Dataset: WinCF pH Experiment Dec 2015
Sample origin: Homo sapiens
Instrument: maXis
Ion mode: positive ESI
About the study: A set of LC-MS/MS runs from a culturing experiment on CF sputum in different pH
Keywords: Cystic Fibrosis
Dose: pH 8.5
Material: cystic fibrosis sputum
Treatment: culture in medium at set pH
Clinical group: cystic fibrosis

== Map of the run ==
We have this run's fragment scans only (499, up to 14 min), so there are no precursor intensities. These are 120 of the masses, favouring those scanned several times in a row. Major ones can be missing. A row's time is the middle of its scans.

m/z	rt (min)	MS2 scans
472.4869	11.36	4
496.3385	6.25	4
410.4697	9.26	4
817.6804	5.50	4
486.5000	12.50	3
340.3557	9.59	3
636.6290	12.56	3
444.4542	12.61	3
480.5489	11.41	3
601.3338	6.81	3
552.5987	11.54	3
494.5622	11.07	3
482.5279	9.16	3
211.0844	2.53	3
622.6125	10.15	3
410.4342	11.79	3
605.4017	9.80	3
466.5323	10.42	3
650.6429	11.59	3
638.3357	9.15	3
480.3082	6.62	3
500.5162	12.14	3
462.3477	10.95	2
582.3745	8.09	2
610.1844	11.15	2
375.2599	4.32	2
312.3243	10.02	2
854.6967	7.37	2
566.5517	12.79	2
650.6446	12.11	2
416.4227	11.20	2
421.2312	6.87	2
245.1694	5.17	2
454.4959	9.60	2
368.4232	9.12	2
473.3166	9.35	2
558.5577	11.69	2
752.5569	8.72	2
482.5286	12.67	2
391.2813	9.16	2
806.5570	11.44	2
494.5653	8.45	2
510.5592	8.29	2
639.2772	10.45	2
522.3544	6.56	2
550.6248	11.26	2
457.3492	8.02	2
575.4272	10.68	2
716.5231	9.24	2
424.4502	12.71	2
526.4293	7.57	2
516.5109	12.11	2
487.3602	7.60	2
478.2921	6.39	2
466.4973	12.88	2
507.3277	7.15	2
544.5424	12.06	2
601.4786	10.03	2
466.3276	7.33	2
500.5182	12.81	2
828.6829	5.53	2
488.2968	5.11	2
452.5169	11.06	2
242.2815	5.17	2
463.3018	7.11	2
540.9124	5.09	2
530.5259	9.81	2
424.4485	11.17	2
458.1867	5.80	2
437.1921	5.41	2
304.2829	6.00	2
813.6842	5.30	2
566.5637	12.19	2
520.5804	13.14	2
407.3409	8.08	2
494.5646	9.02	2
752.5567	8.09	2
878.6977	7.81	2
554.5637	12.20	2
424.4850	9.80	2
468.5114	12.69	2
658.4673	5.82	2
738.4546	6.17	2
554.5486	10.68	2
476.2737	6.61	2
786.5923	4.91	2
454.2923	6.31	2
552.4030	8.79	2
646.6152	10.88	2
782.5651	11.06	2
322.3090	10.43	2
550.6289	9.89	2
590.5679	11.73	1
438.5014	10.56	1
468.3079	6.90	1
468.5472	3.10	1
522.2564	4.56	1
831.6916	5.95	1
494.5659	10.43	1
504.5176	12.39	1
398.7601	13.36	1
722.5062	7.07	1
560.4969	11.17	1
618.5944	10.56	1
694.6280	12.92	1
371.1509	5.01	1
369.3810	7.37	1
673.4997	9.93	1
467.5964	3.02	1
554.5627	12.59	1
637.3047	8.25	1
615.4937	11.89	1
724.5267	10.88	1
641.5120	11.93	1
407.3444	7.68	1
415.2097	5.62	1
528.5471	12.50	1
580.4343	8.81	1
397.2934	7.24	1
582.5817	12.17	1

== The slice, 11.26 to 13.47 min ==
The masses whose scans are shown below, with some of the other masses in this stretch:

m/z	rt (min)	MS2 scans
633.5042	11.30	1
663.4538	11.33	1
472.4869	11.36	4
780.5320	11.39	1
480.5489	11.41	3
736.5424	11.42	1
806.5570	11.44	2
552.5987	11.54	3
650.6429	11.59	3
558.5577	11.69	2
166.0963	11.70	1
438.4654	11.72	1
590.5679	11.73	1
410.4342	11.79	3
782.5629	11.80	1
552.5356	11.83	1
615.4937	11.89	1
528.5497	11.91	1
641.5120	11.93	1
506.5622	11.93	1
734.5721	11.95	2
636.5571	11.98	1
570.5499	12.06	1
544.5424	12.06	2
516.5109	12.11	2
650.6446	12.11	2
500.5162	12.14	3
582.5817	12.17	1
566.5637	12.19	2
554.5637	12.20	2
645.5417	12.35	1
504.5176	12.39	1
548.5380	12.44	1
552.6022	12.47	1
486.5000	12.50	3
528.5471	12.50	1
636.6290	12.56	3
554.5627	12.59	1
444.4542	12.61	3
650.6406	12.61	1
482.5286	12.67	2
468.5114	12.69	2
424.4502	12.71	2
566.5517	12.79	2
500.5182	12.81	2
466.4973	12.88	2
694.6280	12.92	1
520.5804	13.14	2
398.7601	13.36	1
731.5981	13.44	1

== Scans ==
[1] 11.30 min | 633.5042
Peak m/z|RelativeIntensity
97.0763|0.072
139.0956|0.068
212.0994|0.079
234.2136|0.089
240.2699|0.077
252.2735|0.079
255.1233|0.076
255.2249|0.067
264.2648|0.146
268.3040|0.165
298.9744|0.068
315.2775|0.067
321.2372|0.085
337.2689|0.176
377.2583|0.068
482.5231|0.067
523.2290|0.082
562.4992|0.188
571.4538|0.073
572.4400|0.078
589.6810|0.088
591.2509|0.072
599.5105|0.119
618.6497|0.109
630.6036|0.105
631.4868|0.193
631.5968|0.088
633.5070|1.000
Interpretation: Ion formula probably C37H70NaO6+. This spectrum alone may not be enough to confirm it.

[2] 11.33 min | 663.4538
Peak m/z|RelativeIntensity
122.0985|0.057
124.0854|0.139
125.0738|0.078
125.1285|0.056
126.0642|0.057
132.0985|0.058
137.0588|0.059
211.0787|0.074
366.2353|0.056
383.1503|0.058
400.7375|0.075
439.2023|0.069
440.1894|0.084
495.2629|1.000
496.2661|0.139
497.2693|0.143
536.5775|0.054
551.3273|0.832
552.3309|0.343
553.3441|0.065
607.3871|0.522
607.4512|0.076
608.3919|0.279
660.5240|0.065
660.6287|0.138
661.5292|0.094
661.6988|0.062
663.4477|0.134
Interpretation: Composition C42H64O4P+; not identified further. This scan alone may not settle the call. Estimated probability 0.94.
Peak assignments: 439.2023 = C26H32O4P+; 495.2629 = C30H40O4P+ (loss of C12H24); 551.3273 = C34H48O4P+ (loss of C8H16); 553.3441 = C34H50O4P+ (loss of C8H14); 607.3871 = C38H56O4P+ (loss of C4H8); 663.4477 = precursor
Structure candidates for C42H63O4P [M+H]+, most likely first: Tris(2,4-di-tert-butylphenyl)phosphate, CC(C)(C)c1ccc(OP(=O)(Oc2ccc(C(C)(C)C)cc2C(C)(C)C)Oc2ccc(C(C)(C)C)cc2C(C)(C)C)c(C(C)(C)C)c1, p=35%; tris(2,6-ditert-butylphenyl) phosphate, CC(C)(C)c1cccc(C(C)(C)C)c1OP(=O)(Oc1c(C(C)(C)C)cccc1C(C)(C)C)Oc1c(C(C)(C)C)cccc1C(C)(C)C, p=3%; not listed, p=62%

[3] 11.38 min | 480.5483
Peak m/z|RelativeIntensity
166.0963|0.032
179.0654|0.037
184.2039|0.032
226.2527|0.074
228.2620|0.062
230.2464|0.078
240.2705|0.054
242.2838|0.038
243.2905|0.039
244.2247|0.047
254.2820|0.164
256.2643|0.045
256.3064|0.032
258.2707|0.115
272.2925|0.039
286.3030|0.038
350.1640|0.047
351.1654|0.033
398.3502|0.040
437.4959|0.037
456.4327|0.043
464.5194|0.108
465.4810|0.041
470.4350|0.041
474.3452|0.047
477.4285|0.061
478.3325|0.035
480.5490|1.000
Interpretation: Ion formula probably C33H70N+.

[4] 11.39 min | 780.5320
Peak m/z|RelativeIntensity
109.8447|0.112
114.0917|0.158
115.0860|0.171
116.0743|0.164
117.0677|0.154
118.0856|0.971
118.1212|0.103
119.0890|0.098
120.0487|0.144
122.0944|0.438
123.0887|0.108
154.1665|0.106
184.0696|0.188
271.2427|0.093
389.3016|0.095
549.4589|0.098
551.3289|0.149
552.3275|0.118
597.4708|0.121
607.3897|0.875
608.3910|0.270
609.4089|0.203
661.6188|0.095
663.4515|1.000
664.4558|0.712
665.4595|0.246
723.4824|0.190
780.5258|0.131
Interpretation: Fragments with one fitting formula: 118.1212 C6H16NO+, 118.0856 C5H12NO2+, 115.0860 C5H11N2O+, 114.0917 C6H12NO+.

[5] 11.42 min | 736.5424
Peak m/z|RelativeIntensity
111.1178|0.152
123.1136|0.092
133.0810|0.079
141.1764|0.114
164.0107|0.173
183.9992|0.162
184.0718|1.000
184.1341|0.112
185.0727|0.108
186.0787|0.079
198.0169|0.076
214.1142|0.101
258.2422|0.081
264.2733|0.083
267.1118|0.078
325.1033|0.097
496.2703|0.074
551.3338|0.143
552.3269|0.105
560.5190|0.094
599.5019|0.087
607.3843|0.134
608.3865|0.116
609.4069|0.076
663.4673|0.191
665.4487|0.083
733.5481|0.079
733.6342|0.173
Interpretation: Ion formula probably C39H79NO9P+. Estimated probability 0.63. Likely class: Glycerophospholipids.
Peak assignments: 164.0107 = C4H7NO4P+; 183.9992 = C3H7NO6P+; 184.0718 = C5H15NO4P+; 258.2422 = C15H32NO2+; 267.1118 = C14H20O3P+; 325.1033 = C12H22O8P+; 551.3338 = C27H52O9P+ (loss of C12H27N); 552.3269 = C26H51NO9P+ (loss of C13H28); 560.5190 = C33H70NO5+ (loss of C6H9O4P); 608.3865 = C30H59NO9P+ (loss of C9H20); 609.4069 = C31H62O9P+ (loss of C8H17N)

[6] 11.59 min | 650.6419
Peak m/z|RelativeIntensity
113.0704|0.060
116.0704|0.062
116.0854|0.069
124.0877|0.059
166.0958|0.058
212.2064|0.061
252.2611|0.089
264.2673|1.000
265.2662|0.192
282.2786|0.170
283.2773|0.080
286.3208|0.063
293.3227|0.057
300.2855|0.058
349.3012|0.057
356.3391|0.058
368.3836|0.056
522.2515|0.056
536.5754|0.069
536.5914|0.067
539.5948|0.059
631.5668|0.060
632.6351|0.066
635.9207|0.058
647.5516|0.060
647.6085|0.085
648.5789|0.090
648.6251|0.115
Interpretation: [M+H]+ of Cer 18:1;O2/24:0, C42H83NO3 (rule-based lipid annotation).
Peak assignments: 116.0704 = C5H10NO2+; 264.2673 = C18H34N+; 282.2786 = C18H36NO+; 536.5754 = C36H74NO+ (loss of C6H10O2); 632.6351 = C42H82NO2+ (loss of H2O)

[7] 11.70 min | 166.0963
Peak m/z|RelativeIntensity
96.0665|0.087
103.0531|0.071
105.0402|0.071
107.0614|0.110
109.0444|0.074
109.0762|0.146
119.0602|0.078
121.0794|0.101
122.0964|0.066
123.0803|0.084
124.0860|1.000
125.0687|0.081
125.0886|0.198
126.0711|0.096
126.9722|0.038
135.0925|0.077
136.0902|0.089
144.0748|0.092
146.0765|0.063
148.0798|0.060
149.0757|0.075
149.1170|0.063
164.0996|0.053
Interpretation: Likely formula C8H11N3O ([M+H]+, ion C8H12N3O+). Estimated probability 0.81.
Peak assignments: 109.0762 = C6H9N2+ (loss of C2H3NO); 119.0602 = C7H7N2+ (loss of CH5NO); 124.0860 = C6H10N3+ (loss of C2H2O)
Structure candidates for C8H11N3O [M+H]+, most likely first: CC(=O)Nc1cc(C)cc(N)n1 (in silico), p=10%; CC(=O)Nc1ccc(C)c(N)n1 (in silico), p=5%; not listed, p=85%

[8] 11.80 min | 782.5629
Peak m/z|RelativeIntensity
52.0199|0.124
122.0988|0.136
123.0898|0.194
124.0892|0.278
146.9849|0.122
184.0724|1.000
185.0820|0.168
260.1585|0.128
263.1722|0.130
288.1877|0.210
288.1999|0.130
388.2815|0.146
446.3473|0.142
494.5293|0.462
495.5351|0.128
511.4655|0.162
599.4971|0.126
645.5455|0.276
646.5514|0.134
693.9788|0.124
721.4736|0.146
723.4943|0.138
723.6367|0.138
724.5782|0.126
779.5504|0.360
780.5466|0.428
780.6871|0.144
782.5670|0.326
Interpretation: Likely the lipid PC 36:4 (C44H80NO8P, [M+H]+). Estimated probability 0.75.
Peak assignments: 184.0724 = C5H15NO4P+; 185.0820 = C12H11NO+•; 388.2815 = C24H38NO3+; 494.5293 = C33H68NO+; 645.5455 = C41H73O5+ (loss of C3H8NO3P); 723.4943 = C41H72O8P+ (loss of C3H9N); 782.5670 = precursor

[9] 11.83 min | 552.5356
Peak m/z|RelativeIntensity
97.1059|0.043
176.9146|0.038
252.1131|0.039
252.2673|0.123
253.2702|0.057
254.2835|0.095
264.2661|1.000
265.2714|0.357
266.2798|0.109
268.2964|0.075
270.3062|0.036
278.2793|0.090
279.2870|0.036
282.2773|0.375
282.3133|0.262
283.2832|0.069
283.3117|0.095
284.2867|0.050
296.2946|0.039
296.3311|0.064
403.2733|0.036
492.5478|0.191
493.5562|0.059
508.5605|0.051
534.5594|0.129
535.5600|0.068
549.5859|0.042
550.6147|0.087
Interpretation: Likely formula C35H69NO3 ([M+H]+, ion C35H70NO3+). Estimated probability 0.95. Likely class: Sphingolipids.
Peak assignments: 252.2673 = C17H34N+; 254.2835 = C17H36N+; 264.2661 = C18H34N+; 282.2773 = C18H36NO+; 282.3133 = C19H40N+; 296.3311 = C20H42N+

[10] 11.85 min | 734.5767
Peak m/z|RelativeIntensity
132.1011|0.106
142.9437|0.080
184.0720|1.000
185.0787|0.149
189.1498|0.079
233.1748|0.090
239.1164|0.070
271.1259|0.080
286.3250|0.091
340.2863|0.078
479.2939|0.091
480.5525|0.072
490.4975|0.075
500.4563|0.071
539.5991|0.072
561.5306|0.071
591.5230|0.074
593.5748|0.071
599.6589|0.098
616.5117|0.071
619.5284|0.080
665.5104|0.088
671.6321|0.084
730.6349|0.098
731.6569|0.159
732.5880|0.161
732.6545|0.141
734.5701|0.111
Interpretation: Tentatively the lipid SM 34:2;O3 (C39H77N2O7P, [M+NH4]+). Estimated probability 0.58.
Peak assignments: 132.1011 = C6H14NO2+; 185.0787 = C7H11N3O3+•; 233.1748 = C12H25O4+; 239.1164 = C15H15N2O+; 490.4975 = C33H64NO+; 561.5306 = C36H69N2O2+; 734.5701 = precursor

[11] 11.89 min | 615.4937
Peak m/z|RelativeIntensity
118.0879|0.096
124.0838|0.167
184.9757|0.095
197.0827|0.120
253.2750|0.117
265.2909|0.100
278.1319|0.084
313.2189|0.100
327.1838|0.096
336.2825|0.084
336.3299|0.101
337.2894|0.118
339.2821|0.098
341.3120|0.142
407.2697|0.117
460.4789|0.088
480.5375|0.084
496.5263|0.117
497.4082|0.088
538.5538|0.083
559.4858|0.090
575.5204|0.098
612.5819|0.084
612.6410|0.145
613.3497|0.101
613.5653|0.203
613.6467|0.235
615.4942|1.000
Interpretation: Ion formula probably C39H67O5+. This ion alone may not settle the call.

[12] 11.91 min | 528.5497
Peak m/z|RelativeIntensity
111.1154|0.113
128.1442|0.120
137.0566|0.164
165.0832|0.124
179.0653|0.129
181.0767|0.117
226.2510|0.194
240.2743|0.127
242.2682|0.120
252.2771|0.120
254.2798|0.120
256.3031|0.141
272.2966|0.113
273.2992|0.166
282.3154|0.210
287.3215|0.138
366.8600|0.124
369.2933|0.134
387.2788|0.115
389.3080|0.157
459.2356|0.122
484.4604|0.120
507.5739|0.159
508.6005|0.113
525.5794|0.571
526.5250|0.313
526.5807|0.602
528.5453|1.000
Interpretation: Fragments with one fitting formula: 111.1154 C8H15+.

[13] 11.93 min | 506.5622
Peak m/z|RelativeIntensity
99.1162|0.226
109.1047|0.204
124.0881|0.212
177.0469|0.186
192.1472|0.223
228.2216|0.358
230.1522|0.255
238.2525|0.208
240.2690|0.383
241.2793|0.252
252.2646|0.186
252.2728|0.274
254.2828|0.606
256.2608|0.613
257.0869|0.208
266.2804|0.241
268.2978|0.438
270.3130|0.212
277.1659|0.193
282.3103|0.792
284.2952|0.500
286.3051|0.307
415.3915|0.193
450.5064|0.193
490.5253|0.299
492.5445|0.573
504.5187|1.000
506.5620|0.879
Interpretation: Ion formula probably C35H72N+. This scan alone may not settle the call. Much of the strong signal is not assigned to this ion.

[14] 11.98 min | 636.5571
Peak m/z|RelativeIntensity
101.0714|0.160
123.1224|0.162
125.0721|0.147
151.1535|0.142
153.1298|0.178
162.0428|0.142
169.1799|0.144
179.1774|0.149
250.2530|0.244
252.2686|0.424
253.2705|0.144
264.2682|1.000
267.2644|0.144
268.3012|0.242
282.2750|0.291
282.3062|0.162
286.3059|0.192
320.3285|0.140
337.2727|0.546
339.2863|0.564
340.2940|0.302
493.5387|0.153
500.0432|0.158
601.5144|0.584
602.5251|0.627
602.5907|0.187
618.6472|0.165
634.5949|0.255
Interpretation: Fragments with one fitting formula: 101.0714 C4H9N2O+.

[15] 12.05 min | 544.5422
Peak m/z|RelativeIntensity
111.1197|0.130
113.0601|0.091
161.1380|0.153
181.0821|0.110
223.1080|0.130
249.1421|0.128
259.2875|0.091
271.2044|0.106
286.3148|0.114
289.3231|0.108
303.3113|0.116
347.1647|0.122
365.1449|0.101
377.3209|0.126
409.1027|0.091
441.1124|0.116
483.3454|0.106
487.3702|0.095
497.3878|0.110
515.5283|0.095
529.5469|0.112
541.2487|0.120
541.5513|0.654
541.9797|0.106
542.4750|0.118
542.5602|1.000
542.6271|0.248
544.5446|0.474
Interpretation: Fragments with one fitting formula: 161.1380 C6H17N4O+, 113.0601 C6H9O2+.

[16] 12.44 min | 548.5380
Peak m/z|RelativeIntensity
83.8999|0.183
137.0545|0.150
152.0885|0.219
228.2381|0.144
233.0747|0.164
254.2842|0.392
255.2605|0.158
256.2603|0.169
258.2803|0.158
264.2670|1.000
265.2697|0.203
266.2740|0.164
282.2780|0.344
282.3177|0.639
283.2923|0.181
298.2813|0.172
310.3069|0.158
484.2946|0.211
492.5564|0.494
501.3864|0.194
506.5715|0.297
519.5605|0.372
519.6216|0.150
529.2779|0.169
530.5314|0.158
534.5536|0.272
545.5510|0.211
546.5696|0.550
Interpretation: Level 3: Cer 18:1;O2/18:0 | C36H71NO3 | [M+H-H2O]+.
Peak assignments: 254.2842 = C17H36N+; 264.2670 = C18H34N+; 282.2780 = C18H36NO+; 530.5314 = C36H68NO+ (loss of H2O)

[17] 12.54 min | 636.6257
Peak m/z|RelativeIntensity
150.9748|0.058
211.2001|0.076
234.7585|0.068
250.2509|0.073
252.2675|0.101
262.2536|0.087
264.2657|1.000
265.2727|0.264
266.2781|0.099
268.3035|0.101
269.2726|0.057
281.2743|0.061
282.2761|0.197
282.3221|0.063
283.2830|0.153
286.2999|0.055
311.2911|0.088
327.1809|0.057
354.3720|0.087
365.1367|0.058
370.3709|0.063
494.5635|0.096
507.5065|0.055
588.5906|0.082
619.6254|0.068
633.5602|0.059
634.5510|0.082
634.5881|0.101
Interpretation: The fragments point to ceramide: Cer 18:1;O2/23:0, C41H81NO3, [M+H]+.
Peak assignments: 250.2509 = C17H32N+; 252.2675 = C17H34N+; 262.2536 = C18H32N+; 264.2657 = C18H34N+; 282.2761 = C18H36NO+; 311.2911 = C20H39O2+; 354.3720 = C23H48NO+; 494.5635 = C34H72N+ (loss of C7H10O3)

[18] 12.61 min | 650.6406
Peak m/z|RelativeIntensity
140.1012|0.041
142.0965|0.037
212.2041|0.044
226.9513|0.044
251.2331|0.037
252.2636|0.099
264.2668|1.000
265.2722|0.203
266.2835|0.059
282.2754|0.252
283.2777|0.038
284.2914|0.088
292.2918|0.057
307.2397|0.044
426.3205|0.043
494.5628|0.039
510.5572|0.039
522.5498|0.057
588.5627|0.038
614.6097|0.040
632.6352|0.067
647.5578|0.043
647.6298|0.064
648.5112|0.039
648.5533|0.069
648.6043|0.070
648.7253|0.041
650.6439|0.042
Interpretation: Level 3: Cer 18:1;O2/24:0 | C42H83NO3 | [M+H]+.
Peak assignments: 264.2668 = C18H34N+; 266.2835 = C18H36N+; 632.6352 = C42H82NO2+ (loss of H2O); 650.6439 = precursor

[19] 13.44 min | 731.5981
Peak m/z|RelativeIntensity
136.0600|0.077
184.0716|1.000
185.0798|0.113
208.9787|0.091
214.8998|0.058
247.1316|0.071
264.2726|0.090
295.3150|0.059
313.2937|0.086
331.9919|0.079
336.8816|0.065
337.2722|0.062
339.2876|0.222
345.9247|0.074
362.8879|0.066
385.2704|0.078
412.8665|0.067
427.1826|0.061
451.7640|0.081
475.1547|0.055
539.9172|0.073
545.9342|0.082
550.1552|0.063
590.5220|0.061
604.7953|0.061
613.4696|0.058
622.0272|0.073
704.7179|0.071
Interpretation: [M+H]+ of SM 36:1;O2, C41H83N2O6P (rule-based lipid annotation).
Peak assignments: 184.0716 = C5H15NO4P+; 247.1316 = C15H19O3+; 337.2722 = C21H37O3+; 339.2876 = C21H39O3+; 590.5220 = C34H73NO4P+ (loss of C7H11NO2)

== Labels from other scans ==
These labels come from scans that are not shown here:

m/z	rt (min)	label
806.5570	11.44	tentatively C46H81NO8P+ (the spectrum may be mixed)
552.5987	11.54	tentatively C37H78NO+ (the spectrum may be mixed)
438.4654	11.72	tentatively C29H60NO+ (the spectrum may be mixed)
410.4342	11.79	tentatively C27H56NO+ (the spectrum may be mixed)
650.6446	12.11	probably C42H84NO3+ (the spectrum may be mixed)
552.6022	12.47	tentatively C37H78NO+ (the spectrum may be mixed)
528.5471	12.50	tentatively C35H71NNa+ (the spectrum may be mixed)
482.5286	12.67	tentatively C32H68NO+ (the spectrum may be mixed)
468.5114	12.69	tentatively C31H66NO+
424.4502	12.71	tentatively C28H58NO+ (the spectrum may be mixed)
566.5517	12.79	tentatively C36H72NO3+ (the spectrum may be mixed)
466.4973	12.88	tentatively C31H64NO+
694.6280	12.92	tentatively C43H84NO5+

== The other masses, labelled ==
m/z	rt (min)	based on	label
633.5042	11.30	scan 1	tentatively C37H70NaO6+
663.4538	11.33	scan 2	probably C42H64O4P+
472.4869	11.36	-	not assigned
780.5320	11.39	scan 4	not assigned
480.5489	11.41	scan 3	tentatively C33H70N+
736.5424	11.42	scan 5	tentatively C39H79NO9P+
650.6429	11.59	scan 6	Cer 18:1;O2/24:0, C42H83NO3 [M+H]+
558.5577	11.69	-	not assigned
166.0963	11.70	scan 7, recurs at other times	probably C8H11N3O [M+H]+ (perhaps background, or a peak's tail)
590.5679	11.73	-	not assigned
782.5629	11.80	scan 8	likely PC 36:4, C44H80NO8P [M+H]+
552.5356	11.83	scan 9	probably C35H69NO3 [M+H]+
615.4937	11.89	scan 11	tentatively C39H67O5+
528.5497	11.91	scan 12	not assigned
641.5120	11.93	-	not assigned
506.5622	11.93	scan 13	tentatively C35H72N+ (the spectrum may be mixed)
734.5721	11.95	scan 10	tentatively SM 34:2;O3, C39H77N2O7P [M+NH4]+
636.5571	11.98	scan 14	not assigned
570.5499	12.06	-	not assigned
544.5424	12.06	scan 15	not assigned
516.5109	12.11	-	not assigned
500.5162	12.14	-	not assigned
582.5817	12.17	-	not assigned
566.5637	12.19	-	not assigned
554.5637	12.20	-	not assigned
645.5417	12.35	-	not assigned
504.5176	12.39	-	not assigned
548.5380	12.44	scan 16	Cer 18:1;O2/18:0, C36H71NO3 [M+H-H2O]+
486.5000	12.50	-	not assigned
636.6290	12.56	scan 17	Cer 18:1;O2/23:0, C41H81NO3 [M+H]+
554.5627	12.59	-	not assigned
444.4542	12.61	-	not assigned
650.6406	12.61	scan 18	Cer 18:1;O2/24:0, C42H83NO3 [M+H]+
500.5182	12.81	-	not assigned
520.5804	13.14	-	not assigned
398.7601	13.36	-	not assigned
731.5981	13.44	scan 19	SM 36:1;O2, C41H83N2O6P [M+H]+